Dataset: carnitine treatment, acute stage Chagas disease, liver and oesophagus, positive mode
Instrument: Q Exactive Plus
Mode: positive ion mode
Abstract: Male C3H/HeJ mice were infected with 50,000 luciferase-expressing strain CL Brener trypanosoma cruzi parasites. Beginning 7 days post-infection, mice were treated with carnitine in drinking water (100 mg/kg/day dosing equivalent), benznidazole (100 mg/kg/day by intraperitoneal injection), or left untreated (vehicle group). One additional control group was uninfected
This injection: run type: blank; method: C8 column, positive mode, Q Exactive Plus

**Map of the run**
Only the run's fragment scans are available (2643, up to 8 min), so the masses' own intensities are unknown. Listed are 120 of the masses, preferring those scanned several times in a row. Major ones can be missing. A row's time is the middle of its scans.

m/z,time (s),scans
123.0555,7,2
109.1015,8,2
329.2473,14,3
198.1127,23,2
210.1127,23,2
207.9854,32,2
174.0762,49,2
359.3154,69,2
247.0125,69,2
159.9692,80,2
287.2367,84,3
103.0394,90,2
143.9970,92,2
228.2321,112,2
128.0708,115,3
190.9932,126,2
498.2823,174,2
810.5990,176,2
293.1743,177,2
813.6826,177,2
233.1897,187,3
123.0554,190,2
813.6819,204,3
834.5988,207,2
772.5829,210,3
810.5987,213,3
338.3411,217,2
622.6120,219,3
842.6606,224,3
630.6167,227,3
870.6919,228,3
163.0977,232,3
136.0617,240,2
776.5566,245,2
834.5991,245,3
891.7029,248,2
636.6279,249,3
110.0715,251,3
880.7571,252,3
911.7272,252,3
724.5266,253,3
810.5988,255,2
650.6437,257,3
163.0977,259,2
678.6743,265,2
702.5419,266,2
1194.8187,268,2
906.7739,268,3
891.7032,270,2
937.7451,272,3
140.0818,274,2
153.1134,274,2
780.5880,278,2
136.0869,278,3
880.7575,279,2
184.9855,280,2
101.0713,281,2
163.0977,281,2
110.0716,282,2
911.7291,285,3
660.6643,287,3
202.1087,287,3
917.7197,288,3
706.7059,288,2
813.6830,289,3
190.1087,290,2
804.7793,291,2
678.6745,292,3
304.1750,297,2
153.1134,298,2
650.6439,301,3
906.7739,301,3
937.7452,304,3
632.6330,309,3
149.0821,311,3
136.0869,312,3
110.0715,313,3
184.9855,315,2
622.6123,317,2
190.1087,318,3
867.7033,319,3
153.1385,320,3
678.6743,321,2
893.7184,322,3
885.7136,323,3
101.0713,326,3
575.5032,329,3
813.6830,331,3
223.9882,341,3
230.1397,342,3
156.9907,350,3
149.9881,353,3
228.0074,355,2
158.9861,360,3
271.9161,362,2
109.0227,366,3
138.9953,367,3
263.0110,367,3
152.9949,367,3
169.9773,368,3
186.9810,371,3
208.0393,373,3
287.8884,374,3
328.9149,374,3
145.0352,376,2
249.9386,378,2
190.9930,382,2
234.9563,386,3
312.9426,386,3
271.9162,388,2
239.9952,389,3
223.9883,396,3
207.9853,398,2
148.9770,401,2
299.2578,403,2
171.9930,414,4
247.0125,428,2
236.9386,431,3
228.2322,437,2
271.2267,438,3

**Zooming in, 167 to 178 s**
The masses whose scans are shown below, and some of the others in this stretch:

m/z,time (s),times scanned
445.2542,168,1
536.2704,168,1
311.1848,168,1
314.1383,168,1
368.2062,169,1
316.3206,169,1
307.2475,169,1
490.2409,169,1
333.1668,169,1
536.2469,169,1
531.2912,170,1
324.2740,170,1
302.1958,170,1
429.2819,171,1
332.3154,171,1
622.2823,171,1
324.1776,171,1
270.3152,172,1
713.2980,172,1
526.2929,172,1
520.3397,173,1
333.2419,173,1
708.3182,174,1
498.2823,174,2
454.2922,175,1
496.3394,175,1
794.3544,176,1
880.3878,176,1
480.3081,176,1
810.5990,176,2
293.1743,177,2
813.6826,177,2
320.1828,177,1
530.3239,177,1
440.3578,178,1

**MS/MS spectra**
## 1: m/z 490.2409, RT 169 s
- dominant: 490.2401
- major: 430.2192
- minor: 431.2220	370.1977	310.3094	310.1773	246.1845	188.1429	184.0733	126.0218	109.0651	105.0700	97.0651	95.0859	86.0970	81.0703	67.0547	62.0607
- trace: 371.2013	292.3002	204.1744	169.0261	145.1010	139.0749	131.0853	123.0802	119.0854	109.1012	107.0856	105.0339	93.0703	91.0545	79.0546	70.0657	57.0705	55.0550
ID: Tentative composition C24H37NNaO8+. Confidence 0.81.
Fragment ions: 55.0550 C4H7+; 57.0705 C4H9+; 62.0607 C2H8NO+; 67.0547 C5H7+; 70.0657 C4H8N+; 79.0546 C6H7+; 81.0703 C6H9+; 86.0970 C5H12N+; 91.0545 C7H7+; 93.0703 C7H9+; 95.0859 C7H11+; 97.0651 C6H9O+; 105.0339 C7H5O+; 105.0700 C8H9+; 107.0856 C8H11+; 109.0651 C7H9O+; 109.1012 C8H13+; 119.0854 C9H11+; 123.0802 C8H11O+; 131.0853 C10H11+; 139.0749 C8H11O2+; 145.1010 C11H13+; 169.0261 C9H6NaO2+; 188.1429 C13H18N+; 204.1744 C14H22N+; 310.1773 C18H25NNaO2+ (C6H12O6 lost); 430.2192 C22H33NNaO6+ (C2H4O2 lost); 490.2401 C24H37NNaO8+ precursor

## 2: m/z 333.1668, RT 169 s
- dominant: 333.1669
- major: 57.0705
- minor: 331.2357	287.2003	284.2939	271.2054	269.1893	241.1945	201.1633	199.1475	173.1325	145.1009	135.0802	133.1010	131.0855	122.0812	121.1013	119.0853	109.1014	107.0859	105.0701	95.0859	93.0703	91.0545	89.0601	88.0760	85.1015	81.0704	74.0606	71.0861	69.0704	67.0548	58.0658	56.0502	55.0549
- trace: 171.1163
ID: Tentative composition C17H26NaO5+. Confidence 0.65.
Fragment ions: 55.0549 C4H7+; 57.0705 C4H9+; 67.0548 C5H7+; 69.0704 C5H9+; 71.0861 C5H11+; 81.0704 C6H9+; 85.1015 C6H13+; 91.0545 C7H7+; 93.0703 C7H9+; 95.0859 C7H11+; 105.0701 C8H9+; 107.0859 C8H11+; 109.1014 C8H13+; 119.0853 C9H11+; 121.1013 C9H13+; 131.0855 C10H11+; 133.1010 C10H13+; 135.0802 C9H11O+ (C8H15NaO4 lost); 145.1009 C11H13+ (C6H13NaO5 lost); 171.1163 C13H15+; 173.1325 C13H17+ (C4H9NaO5 lost); 201.1633 C15H21+ (C2H5NaO5 lost); 333.1669 C17H26NaO5+ precursor

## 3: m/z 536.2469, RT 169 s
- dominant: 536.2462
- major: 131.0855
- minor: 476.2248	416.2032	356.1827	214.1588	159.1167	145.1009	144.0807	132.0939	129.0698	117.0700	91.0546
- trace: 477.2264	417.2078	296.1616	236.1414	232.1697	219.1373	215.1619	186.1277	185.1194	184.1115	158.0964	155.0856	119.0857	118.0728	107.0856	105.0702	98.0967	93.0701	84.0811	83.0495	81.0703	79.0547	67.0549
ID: By mass alone: 159.1167 C12H15+, 158.0964 C11H12N+, 145.1009 C11H13+, 144.0807 C10H10N+, 131.0855 C10H11+, 129.0698 C10H9+, 119.0857 C9H11+, 117.0700 C9H9+, 105.0702 C8H9+, 98.0967 C6H12N+, 93.0701 C7H9+, 91.0546 C7H7+, 83.0495 C5H7O+, 81.0703 C6H9+, 79.0547 C6H7+.

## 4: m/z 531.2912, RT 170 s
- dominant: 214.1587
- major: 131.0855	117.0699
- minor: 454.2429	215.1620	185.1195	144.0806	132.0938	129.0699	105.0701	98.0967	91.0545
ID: By mass alone: 144.0806 C10H10N+, 131.0855 C10H11+, 129.0699 C10H9+, 117.0699 C9H9+, 105.0701 C8H9+, 98.0967 C6H12N+, 91.0545 C7H7+.

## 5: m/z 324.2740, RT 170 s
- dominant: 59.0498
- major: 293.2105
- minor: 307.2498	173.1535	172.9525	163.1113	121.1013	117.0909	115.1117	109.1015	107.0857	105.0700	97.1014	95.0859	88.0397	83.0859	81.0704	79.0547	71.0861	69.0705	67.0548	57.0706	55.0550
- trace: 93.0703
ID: Tentative composition C16H38NO5+. Another ion of the same compound would help confirm this. Confidence 0.63.
Fragment ions: 55.0550 C4H7+; 57.0706 C4H9+; 59.0498 C3H7O+; 67.0548 C5H7+; 69.0705 C5H9+; 71.0861 C5H11+; 79.0547 C6H7+; 81.0704 C6H9+; 83.0859 C6H11+; 93.0703 C7H9+; 95.0859 C7H11+; 97.1014 C7H13+; 105.0700 C8H9+; 107.0857 C8H11+; 109.1015 C8H13+; 115.1117 C7H15O+; 117.0909 C6H13O2+; 121.1013 C9H13+; 163.1113 C11H15O+; 173.1535 C10H21O2+

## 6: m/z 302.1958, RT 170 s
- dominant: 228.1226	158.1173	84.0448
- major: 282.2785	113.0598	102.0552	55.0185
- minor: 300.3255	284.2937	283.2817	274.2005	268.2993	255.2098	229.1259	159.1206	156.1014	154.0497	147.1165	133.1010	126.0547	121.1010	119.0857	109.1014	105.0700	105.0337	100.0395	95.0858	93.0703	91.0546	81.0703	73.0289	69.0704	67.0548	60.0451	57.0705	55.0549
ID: Likely formula C15H27NO5 ([M+H]+, ion C15H28NO5+). Confidence 0.86.
Fragment ions: 55.0185 C3H3O+; 55.0549 C4H7+; 57.0705 C4H9+; 60.0451 C2H6NO+; 67.0548 C5H7+; 69.0704 C5H9+; 73.0289 C3H5O2+; 81.0703 C6H9+; 84.0448 C4H6NO+; 91.0546 C7H7+; 93.0703 C7H9+; 95.0858 C7H11+; 100.0395 C4H6NO2+; 102.0552 C4H8NO2+; 105.0337 C7H5O+; 105.0700 C8H9+; 109.1014 C8H13+ (C7H15NO5 lost); 113.0598 C6H9O2+ (C9H19NO3 lost); 119.0857 C9H11+; 121.1010 C9H13+ (C6H15NO5 lost); 126.0547 C6H8NO2+ (C9H20O3 lost); 133.1010 C10H13+; 147.1165 C11H15+; 154.0497 C7H8NO3+; 156.1014 C8H14NO2+ (C7H14O3 lost); 158.1173 C8H16NO2+ (C7H12O3 lost); 228.1226 C11H18NO4+ (C4H10O lost)

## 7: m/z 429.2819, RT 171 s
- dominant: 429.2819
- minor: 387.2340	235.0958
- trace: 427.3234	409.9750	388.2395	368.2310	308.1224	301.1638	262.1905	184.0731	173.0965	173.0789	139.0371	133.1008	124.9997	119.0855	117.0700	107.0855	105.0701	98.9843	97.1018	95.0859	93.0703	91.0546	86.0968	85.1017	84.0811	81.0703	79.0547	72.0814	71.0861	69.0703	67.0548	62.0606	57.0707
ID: By mass alone: 133.1008 C10H13+, 119.0855 C9H11+, 117.0700 C9H9+, 107.0855 C8H11+, 105.0701 C8H9+, 97.1018 C7H13+, 95.0859 C7H11+, 93.0703 C7H9+, 91.0546 C7H7+, 86.0968 C5H12N+, 85.1017 C6H13+, 84.0811 C5H10N+, 81.0703 C6H9+, 79.0547 C6H7+, 72.0814 C4H10N+, 71.0861 C5H11+, 69.0703 C5H9+, 67.0548 C5H7+, 62.0606 C2H8NO+.

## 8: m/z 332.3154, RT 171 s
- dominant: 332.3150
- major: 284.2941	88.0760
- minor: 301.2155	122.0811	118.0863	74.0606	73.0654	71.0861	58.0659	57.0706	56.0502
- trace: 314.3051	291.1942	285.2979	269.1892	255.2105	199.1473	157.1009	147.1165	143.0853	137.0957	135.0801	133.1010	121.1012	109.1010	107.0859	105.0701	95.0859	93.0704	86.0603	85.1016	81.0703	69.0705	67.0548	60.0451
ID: Tentative composition C19H42NO3+. This scan alone may not settle the call. Confidence 0.81.
Ranked candidates for C19H42NO3 [M]+: CCCCCCCCCCCCCCC[N+](O)(CCO)CCO (in silico): 10%; not listed: 90%
Fragment ions: 56.0502 C3H6N+; 57.0706 C4H9+; 58.0659 C3H8N+; 60.0451 C2H6NO+; 67.0548 C5H7+; 69.0705 C5H9+; 71.0861 C5H11+; 73.0654 C4H9O+; 74.0606 C3H8NO+; 81.0703 C6H9+; 85.1016 C6H13+; 86.0603 C4H8NO+; 88.0760 C4H10NO+; 93.0704 C7H9+; 95.0859 C7H11+; 105.0701 C8H9+; 107.0859 C8H11+; 109.1010 C8H13+; 118.0863 C5H12NO2+; 121.1012 C9H13+; 122.0811 C4H12NO3+; 133.1010 C10H13+; 137.0957 C9H13O+; 147.1165 C11H15+; 314.3051 C19H40NO2+ (H2O lost); 332.3150 C19H42NO3+ precursor

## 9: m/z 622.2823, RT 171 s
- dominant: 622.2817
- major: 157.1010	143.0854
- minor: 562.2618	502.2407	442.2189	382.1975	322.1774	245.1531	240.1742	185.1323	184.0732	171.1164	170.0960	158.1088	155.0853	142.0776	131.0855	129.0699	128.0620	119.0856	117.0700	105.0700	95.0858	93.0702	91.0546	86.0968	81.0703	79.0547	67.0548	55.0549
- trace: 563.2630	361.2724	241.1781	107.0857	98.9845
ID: Precursor loses C2H4O2 to 562.2618, C6H12O6 to 442.2189. By mass alone: 157.1010 C12H13+, 155.0853 C12H11+, 143.0854 C11H11+, 131.0855 C10H11+, 129.0699 C10H9+, 119.0856 C9H11+, 117.0700 C9H9+, 107.0857 C8H11+, 105.0700 C8H9+, 95.0858 C7H11+, 93.0702 C7H9+, 91.0546 C7H7+, 86.0968 C5H12N+, 81.0703 C6H9+, 79.0547 C6H7+, 67.0548 C5H7+, 55.0549 C4H7+.

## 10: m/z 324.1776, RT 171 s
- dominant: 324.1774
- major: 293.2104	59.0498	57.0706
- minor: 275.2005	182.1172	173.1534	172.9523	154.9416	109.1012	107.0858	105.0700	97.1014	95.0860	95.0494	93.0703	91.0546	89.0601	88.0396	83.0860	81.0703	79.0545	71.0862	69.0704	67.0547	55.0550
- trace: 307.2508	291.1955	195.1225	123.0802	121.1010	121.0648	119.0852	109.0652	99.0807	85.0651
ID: Appears at about the same time as scan 6, and together they fit one molecule, C15H27NO5, as [M+H]+ there and [M+Na]+ here. So this ion is probably C15H27NNaO5+.
Fragment ions: 55.0550 C4H7+; 57.0706 C4H9+; 59.0498 C3H7O+; 67.0547 C5H7+; 69.0704 C5H9+; 71.0862 C5H11+; 79.0545 C6H7+; 81.0703 C6H9+; 83.0860 C6H11+; 85.0651 C5H9O+; 88.0396 C3H6NO2+; 89.0601 C4H9O2+; 91.0546 C7H7+; 93.0703 C7H9+; 95.0494 C6H7O+; 95.0860 C7H11+; 97.1014 C7H13+; 99.0807 C6H11O+; 105.0700 C8H9+; 107.0858 C8H11+; 109.0652 C7H9O+; 109.1012 C8H13+; 119.0852 C9H11+; 121.0648 C8H9O+; 121.1010 C9H13+; 123.0802 C8H11O+; 173.1534 C10H21O2+ (C5H6NNaO3 lost); 182.1172 C10H16NO2+ (C5H11NaO3 lost); 195.1225 C8H19O5+ (C7H8NNa lost); 324.1774 C15H27NNaO5+ precursor

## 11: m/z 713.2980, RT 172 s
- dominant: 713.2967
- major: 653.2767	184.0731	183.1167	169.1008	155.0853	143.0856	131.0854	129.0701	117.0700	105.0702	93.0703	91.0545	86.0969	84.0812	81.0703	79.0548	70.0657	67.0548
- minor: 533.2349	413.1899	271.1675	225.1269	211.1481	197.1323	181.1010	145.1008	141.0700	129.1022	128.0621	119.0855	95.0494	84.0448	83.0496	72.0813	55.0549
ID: Precursor loses C2H4O2 to 653.2767, C6H12O6 to 533.2349. Tentative formulas, best first: C29H49N2O18+, score 0.52. If C29H49N2O18+: assigned product ions: 653.2767 C27H45N2O16+, 533.2349 C23H37N2O12+, 225.1269 C16H17O+, 211.1481 C16H19+, 197.1323 C15H17+, 183.1167 C14H15+, 181.1010 C14H13+, 169.1008 C13H13+, 155.0853 C12H11+, 145.1008 C11H13+, 143.0856 C11H11+, 141.0700 C11H9+, 131.0854 C10H11+, 129.1022 C6H13N2O+, 129.0701 C10H9+, 119.0855 C9H11+, 117.0700 C9H9+, 105.0702 C8H9+, 95.0494 C6H7O+, 93.0703 C7H9+, 91.0545 C7H7+, 86.0969 C5H12N+, 84.0812 C5H10N+, 84.0448 C4H6NO+, 83.0496 C5H7O+, 81.0703 C6H9+, 79.0548 C6H7+, 72.0813 C4H10N+, 70.0657 C4H8N+, 67.0548 C5H7+, 55.0549 C4H7+.

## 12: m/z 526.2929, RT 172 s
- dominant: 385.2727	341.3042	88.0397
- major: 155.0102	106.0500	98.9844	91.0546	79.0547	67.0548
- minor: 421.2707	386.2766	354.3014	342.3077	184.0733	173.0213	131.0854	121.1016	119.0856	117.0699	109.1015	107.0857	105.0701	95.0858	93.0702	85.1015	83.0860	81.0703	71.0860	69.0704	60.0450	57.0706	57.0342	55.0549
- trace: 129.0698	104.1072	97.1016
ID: Tentative composition C27H45NO7P+. Confidence 0.76.
Fragment ions: 55.0549 C4H7+; 57.0342 C3H5O+; 57.0706 C4H9+; 60.0450 C2H6NO+; 67.0548 C5H7+; 69.0704 C5H9+; 71.0860 C5H11+; 79.0547 C6H7+; 81.0703 C6H9+; 83.0860 C6H11+; 85.1015 C6H13+; 88.0397 C3H6NO2+; 91.0546 C7H7+; 93.0702 C7H9+; 95.0858 C7H11+; 97.1016 C7H13+; 98.9844 H4O4P+; 104.1072 C5H14NO+; 105.0701 C8H9+; 106.0500 C3H8NO3+; 107.0857 C8H11+; 109.1015 C8H13+; 117.0699 C9H9+; 119.0856 C9H11+; 121.1016 C9H13+; 129.0698 C10H9+; 131.0854 C10H11+; 155.0102 C3H8O5P+; 173.0213 C3H10O6P+; 184.0733 C5H15NO4P+; 354.3014 C21H40NO3+ (C6H5O4P lost); 421.2707 C21H42O6P+ (C6H3NO lost)

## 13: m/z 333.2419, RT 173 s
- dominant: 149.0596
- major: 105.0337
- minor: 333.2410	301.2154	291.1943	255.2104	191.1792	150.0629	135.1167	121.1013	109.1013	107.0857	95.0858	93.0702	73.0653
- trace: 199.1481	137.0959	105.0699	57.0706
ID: The ion is C21H33O3+. Confidence 0.91.
Fragment ions: 57.0706 C4H9+; 73.0653 C4H9O+; 93.0702 C7H9+; 95.0858 C7H11+; 105.0337 C7H5O+; 105.0699 C8H9+; 107.0857 C8H11+; 109.1013 C8H13+; 121.1013 C9H13+; 135.1167 C10H15+ (C11H18O3 lost); 137.0959 C9H13O+ (C12H20O2 lost); 149.0596 C9H9O2+ (C12H24O lost); 191.1792 C14H23+ (C7H10O3 lost); 199.1481 C15H19+ (C6H14O3 lost); 255.2104 C19H27+ (C2H6O3 lost); 333.2410 C21H33O3+ precursor

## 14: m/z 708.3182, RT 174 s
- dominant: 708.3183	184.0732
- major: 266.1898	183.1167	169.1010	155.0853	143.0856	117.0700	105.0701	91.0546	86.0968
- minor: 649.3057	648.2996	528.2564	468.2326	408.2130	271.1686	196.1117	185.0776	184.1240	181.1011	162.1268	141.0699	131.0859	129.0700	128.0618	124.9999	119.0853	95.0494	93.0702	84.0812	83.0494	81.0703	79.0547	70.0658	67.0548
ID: Precursor loses C2H4O2 to 648.2996, C6H12O6 to 528.2564. By mass alone: 169.1010 C13H13+, 155.0853 C12H11+, 143.0856 C11H11+, 141.0699 C11H9+, 131.0859 C10H11+, 129.0700 C10H9+, 119.0853 C9H11+, 117.0700 C9H9+, 105.0701 C8H9+, 95.0494 C6H7O+, 93.0702 C7H9+, 91.0546 C7H7+, 86.0968 C5H12N+, 84.0812 C5H10N+, 83.0494 C5H7O+, 81.0703 C6H9+, 79.0547 C6H7+, 70.0658 C4H8N+, 67.0548 C5H7+.

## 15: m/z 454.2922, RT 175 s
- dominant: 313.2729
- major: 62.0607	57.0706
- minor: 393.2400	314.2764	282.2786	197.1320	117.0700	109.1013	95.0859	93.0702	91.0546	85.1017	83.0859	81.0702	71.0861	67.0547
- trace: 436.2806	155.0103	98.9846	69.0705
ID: [M+H]+ of LPE 16:0, C21H44NO7P (rule-based lipid annotation).
Fragment ions: 57.0706 C4H9+; 62.0607 C2H8NO+; 67.0547 C5H7+; 69.0705 C5H9+; 71.0861 C5H11+; 81.0702 C6H9+; 83.0859 C6H11+; 85.1017 C6H13+; 91.0546 C7H7+; 93.0702 C7H9+; 95.0859 C7H11+; 98.9846 H4O4P+; 109.1013 C8H13+; 117.0700 C9H9+; 155.0103 C3H8O5P+; 197.1320 C15H17+; 282.2786 C18H36NO+ (C3H9O6P lost); 393.2400 C19H38O6P+ (C2H7NO lost)

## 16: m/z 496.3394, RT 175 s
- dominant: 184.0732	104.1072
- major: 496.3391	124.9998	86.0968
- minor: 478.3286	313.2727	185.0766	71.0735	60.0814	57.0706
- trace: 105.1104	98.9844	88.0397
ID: Lipid: LPC 16:0 (C24H50NO7P, [M+H]+).
Fragment ions: 57.0706 C4H9+; 60.0814 C3H10N+; 86.0968 C5H12N+; 88.0397 C3H6NO2+; 98.9844 H4O4P+; 104.1072 C5H14NO+; 124.9998 C2H6O4P+; 184.0732 C5H15NO4P+; 478.3286 C24H49NO6P+ (H2O lost); 496.3391 C24H51NO7P+ precursor

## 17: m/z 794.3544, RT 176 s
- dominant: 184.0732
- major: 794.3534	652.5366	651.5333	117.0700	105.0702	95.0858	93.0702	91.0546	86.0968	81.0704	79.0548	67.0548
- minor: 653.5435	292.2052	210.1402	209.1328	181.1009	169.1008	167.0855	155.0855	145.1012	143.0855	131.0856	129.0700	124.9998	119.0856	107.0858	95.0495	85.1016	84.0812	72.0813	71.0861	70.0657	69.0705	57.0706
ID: By mass alone: 169.1008 C13H13+, 155.0855 C12H11+, 145.1012 C11H13+, 143.0855 C11H11+, 131.0856 C10H11+, 129.0700 C10H9+, 119.0856 C9H11+, 117.0700 C9H9+, 107.0858 C8H11+, 105.0702 C8H9+, 95.0858 C7H11+, 95.0495 C6H7O+, 93.0702 C7H9+, 91.0546 C7H7+, 86.0968 C5H12N+, 85.1016 C6H13+, 84.0812 C5H10N+, 81.0704 C6H9+, 79.0548 C6H7+, 72.0813 C4H10N+, 71.0861 C5H11+, 70.0657 C4H8N+, 69.0705 C5H9+, 67.0548 C5H7+, 57.0706 C4H9+.

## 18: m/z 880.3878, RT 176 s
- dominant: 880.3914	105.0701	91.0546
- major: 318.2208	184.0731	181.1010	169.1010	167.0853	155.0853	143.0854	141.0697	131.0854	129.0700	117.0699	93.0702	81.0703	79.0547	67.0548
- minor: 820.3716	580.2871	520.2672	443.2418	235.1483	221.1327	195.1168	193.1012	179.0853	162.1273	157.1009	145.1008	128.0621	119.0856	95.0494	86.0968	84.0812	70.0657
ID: Precursor loses C2H4O2 to 820.3716. By mass alone: 169.1010 C13H13+, 157.1009 C12H13+, 155.0853 C12H11+, 143.0854 C11H11+, 141.0697 C11H9+, 131.0854 C10H11+, 129.0700 C10H9+, 119.0856 C9H11+, 117.0699 C9H9+, 105.0701 C8H9+, 95.0494 C6H7O+, 93.0702 C7H9+, 91.0546 C7H7+, 86.0968 C5H12N+, 84.0812 C5H10N+, 81.0703 C6H9+, 79.0547 C6H7+, 70.0657 C4H8N+, 67.0548 C5H7+.

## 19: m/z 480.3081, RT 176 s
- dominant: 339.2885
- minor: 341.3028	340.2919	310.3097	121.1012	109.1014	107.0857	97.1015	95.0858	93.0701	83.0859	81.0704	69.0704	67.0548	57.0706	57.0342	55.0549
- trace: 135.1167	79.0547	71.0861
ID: Fragments are those of a lysophosphatidylethanolamine. Mass fits LPE 18:1, C23H46NO7P, as [M+H]+.
Fragment ions: 55.0549 C4H7+; 57.0342 C3H5O+; 57.0706 C4H9+; 67.0548 C5H7+; 69.0704 C5H9+; 71.0861 C5H11+; 79.0547 C6H7+; 81.0704 C6H9+; 83.0859 C6H11+; 93.0701 C7H9+; 95.0858 C7H11+; 97.1015 C7H13+; 107.0857 C8H11+; 109.1014 C8H13+; 121.1012 C9H13+; 135.1167 C10H15+

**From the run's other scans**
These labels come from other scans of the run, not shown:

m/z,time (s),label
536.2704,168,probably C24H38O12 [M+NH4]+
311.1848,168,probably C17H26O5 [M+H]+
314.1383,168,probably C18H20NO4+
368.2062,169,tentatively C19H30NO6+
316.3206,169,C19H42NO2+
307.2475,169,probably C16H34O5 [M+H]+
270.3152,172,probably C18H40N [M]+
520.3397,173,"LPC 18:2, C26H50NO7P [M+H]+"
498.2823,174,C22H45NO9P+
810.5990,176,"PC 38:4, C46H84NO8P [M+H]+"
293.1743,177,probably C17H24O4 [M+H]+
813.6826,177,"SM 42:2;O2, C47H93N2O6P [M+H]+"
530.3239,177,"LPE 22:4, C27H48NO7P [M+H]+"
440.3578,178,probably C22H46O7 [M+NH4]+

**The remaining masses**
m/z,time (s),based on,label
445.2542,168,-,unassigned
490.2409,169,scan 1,tentatively C24H37NNaO8+
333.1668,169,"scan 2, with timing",probably [M+Na]+ of the molecule that gives 311.1848 (C17H26O5)
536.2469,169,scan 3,unassigned
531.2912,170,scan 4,unassigned
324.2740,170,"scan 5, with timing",probably [M+NH4]+ of the molecule that gives 307.2475 (C16H34O5)
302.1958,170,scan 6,probably C15H27NO5 [M+H]+
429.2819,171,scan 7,unassigned
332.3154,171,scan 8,tentatively C19H42NO3+
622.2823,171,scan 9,unassigned
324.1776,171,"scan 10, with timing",probably [M+Na]+ of the molecule that gives 302.1958 (C15H27NO5)
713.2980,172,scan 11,unassigned
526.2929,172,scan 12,tentatively C27H45NO7P+
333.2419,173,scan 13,C21H33O3+
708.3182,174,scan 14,unassigned
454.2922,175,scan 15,"LPE 16:0, C21H44NO7P [M+H]+"
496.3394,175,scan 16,"LPC 16:0, C24H50NO7P [M+H]+"
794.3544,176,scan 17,unassigned
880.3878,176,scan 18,unassigned
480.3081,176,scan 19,"LPE 18:1, C23H46NO7P [M+H]+"
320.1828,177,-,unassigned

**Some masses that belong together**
- At 168 s, 2 masses probably come from one molecule, C17H26O5: 311.1848 [M+H]+ and 333.1668 [M+Na]+.
- At 169 s, 2 masses probably come from one molecule, C16H34O5: 307.2475 [M+H]+ and 324.2740 [M+NH4]+.
- At 170 s, 2 masses probably come from one molecule, C15H27NO5: 302.1958 [M+H]+ and 324.1776 [M+Na]+.